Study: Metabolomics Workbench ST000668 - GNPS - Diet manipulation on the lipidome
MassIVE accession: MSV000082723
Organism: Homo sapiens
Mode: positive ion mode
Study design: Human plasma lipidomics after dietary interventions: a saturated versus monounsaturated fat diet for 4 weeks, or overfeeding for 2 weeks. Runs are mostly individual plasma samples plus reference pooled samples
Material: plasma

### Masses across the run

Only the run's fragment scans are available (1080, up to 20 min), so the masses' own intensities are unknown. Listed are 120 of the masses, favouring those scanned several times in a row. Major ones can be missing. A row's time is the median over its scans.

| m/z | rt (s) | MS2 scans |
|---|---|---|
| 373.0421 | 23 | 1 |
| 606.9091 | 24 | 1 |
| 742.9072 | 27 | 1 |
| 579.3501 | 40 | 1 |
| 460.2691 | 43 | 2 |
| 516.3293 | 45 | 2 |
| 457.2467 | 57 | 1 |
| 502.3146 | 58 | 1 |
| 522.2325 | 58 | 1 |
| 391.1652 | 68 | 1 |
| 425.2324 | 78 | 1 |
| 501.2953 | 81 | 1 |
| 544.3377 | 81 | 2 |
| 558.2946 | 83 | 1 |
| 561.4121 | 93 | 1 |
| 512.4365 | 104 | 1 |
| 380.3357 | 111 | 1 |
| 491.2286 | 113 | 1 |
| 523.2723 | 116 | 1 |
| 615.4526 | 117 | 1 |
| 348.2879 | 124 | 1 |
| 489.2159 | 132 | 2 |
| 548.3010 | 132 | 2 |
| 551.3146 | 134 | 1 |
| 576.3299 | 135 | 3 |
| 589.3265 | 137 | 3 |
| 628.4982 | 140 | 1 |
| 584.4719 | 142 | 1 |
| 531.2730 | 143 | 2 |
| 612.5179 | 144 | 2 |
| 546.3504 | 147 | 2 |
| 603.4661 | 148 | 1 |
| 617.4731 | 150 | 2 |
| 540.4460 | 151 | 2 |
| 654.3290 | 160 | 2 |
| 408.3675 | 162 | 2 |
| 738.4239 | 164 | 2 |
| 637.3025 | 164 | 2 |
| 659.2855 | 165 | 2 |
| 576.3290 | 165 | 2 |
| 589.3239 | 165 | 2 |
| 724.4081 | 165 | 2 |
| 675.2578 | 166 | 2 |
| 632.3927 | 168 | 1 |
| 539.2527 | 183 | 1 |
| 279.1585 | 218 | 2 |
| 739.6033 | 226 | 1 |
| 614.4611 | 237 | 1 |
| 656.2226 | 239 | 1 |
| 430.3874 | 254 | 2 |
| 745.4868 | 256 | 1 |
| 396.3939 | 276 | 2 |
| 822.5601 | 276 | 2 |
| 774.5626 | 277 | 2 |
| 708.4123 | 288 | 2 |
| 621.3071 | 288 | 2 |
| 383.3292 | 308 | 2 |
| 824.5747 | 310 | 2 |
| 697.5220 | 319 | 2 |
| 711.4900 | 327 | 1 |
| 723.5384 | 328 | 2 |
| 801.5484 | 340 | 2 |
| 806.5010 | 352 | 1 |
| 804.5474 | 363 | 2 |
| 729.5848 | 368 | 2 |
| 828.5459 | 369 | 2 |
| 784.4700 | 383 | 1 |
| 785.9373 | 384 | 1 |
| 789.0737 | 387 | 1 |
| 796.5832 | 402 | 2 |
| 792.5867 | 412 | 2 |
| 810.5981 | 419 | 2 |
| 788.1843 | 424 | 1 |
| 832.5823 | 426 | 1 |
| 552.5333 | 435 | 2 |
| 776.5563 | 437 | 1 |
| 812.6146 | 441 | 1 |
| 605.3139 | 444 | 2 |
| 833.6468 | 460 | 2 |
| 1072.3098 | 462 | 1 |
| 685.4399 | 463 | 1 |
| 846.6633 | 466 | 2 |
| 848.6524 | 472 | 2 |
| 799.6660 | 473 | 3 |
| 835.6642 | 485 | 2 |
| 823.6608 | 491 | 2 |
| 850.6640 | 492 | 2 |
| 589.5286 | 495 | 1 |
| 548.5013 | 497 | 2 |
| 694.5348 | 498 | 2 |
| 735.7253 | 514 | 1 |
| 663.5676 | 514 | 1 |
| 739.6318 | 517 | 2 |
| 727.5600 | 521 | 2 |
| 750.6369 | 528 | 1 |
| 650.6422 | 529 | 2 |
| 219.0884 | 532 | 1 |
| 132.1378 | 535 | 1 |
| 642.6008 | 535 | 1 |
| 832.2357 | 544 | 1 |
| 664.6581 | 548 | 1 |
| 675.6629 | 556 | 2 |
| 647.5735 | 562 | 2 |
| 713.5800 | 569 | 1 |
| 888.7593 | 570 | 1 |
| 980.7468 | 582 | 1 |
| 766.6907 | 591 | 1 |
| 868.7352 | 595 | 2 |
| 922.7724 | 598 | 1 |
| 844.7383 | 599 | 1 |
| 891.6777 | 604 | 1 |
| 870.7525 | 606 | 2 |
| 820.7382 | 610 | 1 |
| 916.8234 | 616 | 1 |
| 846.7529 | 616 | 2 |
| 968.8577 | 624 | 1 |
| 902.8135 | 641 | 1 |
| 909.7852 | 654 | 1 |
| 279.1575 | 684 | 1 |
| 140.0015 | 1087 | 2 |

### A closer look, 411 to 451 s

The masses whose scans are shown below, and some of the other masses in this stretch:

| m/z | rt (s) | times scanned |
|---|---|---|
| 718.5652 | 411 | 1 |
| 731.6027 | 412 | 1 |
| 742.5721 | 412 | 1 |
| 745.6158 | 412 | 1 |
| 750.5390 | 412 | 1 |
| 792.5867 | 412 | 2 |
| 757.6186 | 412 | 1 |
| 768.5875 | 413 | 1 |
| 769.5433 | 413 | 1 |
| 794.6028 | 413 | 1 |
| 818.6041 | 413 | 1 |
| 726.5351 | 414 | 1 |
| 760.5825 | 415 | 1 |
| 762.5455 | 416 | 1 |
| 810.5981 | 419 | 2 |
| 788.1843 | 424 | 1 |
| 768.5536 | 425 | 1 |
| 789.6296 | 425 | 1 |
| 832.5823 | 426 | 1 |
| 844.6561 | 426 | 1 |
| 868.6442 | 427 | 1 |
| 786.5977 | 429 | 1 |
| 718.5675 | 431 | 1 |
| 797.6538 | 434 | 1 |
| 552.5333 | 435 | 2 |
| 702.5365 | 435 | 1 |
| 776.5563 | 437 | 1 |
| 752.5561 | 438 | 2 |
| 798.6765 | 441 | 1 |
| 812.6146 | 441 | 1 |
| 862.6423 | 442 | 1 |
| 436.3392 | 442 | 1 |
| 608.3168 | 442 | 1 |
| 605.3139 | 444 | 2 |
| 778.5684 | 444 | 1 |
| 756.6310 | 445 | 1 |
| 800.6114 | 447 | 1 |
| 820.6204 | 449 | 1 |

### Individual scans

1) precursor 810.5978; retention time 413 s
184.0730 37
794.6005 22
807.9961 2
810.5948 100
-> Likely the lipid PC 38:4 (C46H84NO8P, [M+H]+). Confidence 0.84.
Annotated peaks:
  184.0730: C5H15NO4P+
  810.5948: C46H85NO8P+ precursor

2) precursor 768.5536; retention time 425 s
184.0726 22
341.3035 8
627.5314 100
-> Ion formula C43H79NO8P+; adduct and structure open. Confidence 0.99. Class: Glycerophospholipids.
Annotated peaks:
  184.0726: C5H15NO4P+
  341.3035: C21H41O3+
  627.5314: C41H71O4+

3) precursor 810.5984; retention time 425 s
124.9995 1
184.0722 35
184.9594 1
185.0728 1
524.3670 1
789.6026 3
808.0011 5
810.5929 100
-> Level 3: PC 38:4 | C46H84NO8P | [M+H]+. Only the total of carbons and double bonds is known.
Annotated peaks:
  124.9995: C2H6O4P+
  184.0722: C5H15NO4P+
  810.5929: C46H85NO8P+ precursor

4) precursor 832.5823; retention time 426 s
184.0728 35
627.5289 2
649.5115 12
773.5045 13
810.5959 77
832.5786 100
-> Ion formula C46H84NNaO8P+; adduct and structure open. This ion alone may not settle the call.

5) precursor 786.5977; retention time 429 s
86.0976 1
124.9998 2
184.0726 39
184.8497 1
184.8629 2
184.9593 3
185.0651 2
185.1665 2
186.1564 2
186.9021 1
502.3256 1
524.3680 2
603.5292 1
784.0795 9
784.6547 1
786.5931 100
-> [M+H]+ of PC 36:2, C44H84NO8P (rule-based lipid annotation). Sum composition; the individual chains are not resolved.
Annotated peaks:
  124.9998: C2H6O4P+
  184.0726: C5H15NO4P+
  524.3680: C26H55NO7P+
  786.5931: C44H85NO8P+ precursor

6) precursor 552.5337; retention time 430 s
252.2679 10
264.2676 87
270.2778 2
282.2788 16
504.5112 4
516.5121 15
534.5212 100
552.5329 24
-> Cer 18:1;O2/17:0, C35H69NO3, [M+H]+; ceramide by its class-specific fragments.
Annotated peaks:
  252.2679: C17H34N+
  264.2676: C18H34N+
  282.2788: C18H36NO+
  504.5112: C34H66NO+ (CH4O2 lost)
  516.5121: C35H66NO+ (2 H2O lost)
  534.5212: C35H68NO2+ (H2O lost)
  552.5329: C35H70NO3+ precursor

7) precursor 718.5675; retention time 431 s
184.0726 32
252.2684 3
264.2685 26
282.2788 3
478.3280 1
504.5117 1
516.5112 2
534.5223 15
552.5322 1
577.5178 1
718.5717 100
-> Lipid PC O-32:1 (C40H80NO7P, [M+H]+); chains and positions are not fixed. Confidence 0.97.
Annotated peaks:
  184.0726: C5H15NO4P+
  252.2684: C17H34N+
  264.2685: C18H34N+
  282.2788: C18H36NO+
  516.5112: C35H66NO+
  534.5223: C35H68NO2+
  577.5178: C37H69O4+
  718.5717: C40H81NO7P+ precursor

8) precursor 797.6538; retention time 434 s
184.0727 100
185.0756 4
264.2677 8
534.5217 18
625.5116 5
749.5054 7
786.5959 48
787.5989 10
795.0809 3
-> Ion formula C46H90N2O6P+; adduct and structure open. Confidence 0.97.
Annotated peaks:
  184.0727: C5H15NO4P+
  264.2677: C18H34N+
  534.5217: C35H68NO2+

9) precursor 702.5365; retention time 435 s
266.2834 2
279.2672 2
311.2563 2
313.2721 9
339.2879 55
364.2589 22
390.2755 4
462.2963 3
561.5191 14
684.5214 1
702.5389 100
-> Ion formula C39H77NO7P+; adduct and structure open. Confidence 1.00.
Annotated peaks:
  313.2721: C19H37O3+
  339.2879: C21H39O3+
  364.2589: C18H39NO4P+
  390.2755: C20H41NO4P+
  462.2963: C23H45NO6P+
  561.5191: C37H69O3+
  702.5389: C39H77NO7P+ precursor

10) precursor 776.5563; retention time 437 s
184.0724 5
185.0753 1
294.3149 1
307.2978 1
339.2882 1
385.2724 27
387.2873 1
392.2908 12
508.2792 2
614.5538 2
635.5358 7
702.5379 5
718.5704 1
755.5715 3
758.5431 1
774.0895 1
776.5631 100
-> Ion formula C45H79NO7P+; adduct and structure open. Confidence 1.00. Class: Glycerophospholipids.
Annotated peaks:
  184.0724: C5H15NO4P+
  307.2978: C21H39O+
  508.2792: C27H43NO6P+
  776.5631: C45H79NO7P+ precursor

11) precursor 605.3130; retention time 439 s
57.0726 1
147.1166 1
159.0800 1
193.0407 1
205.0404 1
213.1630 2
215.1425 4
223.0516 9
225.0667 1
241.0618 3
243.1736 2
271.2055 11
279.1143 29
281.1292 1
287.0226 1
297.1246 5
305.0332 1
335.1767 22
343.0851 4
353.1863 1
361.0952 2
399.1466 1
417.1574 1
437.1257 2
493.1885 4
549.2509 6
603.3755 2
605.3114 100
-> Level 3: C33H50O6P2 | [M+H]+ | Bis (2,4-di-tert-butylphenyl) pentaerythritol diphosphite or isomer | CC(C)(C)c1ccc(OP2OCC3(CO2)COP(Oc2ccc(C(C)(C)C)cc2C(C)(C)C)OC3)c(C(C)(C)C)c1.
Annotated peaks:
  159.0800: C11H11O+
  213.1630: C16H21+
  215.1425: C15H19O+
  223.0516: C11H12O3P+
  243.1736: C17H23O+
  271.2055: C19H27O+
  605.3114: C33H51O6P2+ precursor

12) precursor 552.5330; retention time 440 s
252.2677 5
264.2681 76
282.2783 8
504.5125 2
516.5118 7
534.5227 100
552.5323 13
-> Lipid: Cer 18:1;O2/17:0 (C35H69NO3, [M+H]+).
Annotated peaks:
  252.2677: C17H34N+
  264.2681: C18H34N+
  282.2783: C18H36NO+
  516.5118: C35H66NO+ (2 H2O lost)
  534.5227: C35H68NO2+ (H2O lost)
  552.5323: C35H70NO3+ precursor

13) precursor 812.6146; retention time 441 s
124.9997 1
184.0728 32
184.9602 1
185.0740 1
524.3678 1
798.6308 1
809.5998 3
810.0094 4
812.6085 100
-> phosphatidylcholine; PC 38:3; C46H86NO8P; [M+H]+.
Annotated peaks:
  184.0728: C5H15NO4P+
  812.6085: C46H87NO8P+ precursor

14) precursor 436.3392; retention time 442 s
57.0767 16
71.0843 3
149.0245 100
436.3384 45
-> Ion formula C26H46NO4+; adduct and structure open. A better scan would help confirm this.

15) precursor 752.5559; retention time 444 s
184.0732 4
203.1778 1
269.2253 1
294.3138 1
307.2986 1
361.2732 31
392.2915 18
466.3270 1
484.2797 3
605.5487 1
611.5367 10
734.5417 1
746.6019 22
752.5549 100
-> Ion formula C43H79NO7P+; adduct and structure open. Confidence 0.99.
Annotated peaks:
  184.0732: C5H15NO4P+
  307.2986: C21H39O+
  361.2732: C23H37O3+
  484.2797: C25H43NO6P+
  611.5367: C41H71O3+
  752.5549: C43H79NO7P+ precursor

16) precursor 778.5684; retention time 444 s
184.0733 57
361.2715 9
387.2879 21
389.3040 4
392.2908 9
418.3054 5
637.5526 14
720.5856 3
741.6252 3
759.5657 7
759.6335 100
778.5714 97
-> The ion is best explained as C45H81NO7P+.
Annotated peaks:
  184.0733: C5H15NO4P+
  361.2715: C23H37O3+
  387.2879: C25H39O3+
  418.3054: C22H45NO4P+
  778.5714: C45H81NO7P+ precursor

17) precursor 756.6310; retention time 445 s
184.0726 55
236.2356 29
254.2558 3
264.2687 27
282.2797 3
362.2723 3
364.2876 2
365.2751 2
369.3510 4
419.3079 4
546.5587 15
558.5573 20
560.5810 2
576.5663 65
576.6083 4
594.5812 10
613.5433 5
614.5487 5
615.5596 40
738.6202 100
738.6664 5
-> Ranked ion formulas (unconfirmed): C44H87NO6P+ 0.18. Losses from the precursor: H2O to 738.6202, C6H12O6 to 576.5663.

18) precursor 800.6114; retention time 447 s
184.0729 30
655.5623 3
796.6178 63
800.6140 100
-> Best ion formula, uncertain: C45H87NO8P+.

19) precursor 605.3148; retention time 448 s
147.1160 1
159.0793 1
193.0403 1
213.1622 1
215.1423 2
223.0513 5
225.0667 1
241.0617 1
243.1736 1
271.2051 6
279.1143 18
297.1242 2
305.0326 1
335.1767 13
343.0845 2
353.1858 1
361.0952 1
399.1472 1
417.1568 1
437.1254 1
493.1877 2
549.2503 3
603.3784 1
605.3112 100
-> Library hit: Bis (2,4-di-tert-butylphenyl) pentaerythritol diphosphite; C33H50O6P2; [M+H]+; CC(C)(C)c1cc(C(C)(C)C)ccc1OP1OCC2(COP(Oc3ccc(C(C)(C)C)cc3C(C)(C)C)OC2)CO1. Regioisomers cannot be ruled out by MS2.
Annotated peaks:
  159.0793: C11H11O+
  213.1622: C16H21+
  215.1423: C15H19O+
  223.0513: C11H12O3P+
  243.1736: C17H23O+
  271.2051: C19H27O+
  605.3112: C33H51O6P2+ precursor

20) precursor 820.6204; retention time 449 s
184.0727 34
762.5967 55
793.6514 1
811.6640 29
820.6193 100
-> ether phosphatidylcholine; PC O-40:6; C48H86NO7P; [M+H]+. Sum composition; the individual chains are not resolved.
Annotated peaks:
  184.0727: C5H15NO4P+
  820.6193: C48H87NO7P+ precursor

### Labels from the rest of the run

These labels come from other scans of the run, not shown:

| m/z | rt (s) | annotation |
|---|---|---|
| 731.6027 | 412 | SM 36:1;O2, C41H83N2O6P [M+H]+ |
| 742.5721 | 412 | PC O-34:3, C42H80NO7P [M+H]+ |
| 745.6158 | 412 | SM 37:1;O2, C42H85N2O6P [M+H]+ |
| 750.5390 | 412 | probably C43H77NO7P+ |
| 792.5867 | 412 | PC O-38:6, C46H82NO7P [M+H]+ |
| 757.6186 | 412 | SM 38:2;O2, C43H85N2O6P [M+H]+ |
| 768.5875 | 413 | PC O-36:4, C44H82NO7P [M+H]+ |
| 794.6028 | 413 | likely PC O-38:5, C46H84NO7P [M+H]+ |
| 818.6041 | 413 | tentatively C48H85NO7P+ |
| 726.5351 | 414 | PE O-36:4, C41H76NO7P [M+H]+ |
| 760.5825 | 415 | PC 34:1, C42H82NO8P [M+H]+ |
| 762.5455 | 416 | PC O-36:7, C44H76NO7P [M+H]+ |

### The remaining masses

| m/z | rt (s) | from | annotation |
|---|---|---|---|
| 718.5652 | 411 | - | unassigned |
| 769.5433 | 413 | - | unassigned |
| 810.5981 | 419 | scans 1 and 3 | likely PC 38:4, C46H84NO8P [M+H]+ |
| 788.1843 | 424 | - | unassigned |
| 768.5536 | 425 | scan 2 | C43H79NO8P+ |
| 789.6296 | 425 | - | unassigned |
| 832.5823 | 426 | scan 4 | probably C46H84NNaO8P+ |
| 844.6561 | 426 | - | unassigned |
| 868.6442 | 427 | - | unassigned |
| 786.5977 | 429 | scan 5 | PC 36:2, C44H84NO8P [M+H]+ |
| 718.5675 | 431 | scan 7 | PC O-32:1, C40H80NO7P [M+H]+ |
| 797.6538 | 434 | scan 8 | C46H90N2O6P+ |
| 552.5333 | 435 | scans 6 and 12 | Cer 18:1;O2/17:0, C35H69NO3 [M+H]+ |
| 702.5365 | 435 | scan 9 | C39H77NO7P+ |
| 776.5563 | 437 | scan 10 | C45H79NO7P+ |
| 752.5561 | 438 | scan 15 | C43H79NO7P+ |
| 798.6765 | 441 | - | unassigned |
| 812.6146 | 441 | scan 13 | PC 38:3, C46H86NO8P [M+H]+ |
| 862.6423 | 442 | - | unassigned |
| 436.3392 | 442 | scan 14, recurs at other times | probably C26H46NO4+ (perhaps background, or a peak's tail) |
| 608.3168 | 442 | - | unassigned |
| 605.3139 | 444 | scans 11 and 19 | putatively Bis (2,4-di-tert-butylphenyl) pentaerythritol diphosphite, C33H50O6P2 [M+H]+, usually a lab contaminant |
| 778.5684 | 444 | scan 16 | C45H81NO7P+ |
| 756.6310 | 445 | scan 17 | unassigned |
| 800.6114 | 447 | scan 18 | tentatively C45H87NO8P+ |
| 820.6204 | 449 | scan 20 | PC O-40:6, C48H86NO7P [M+H]+ |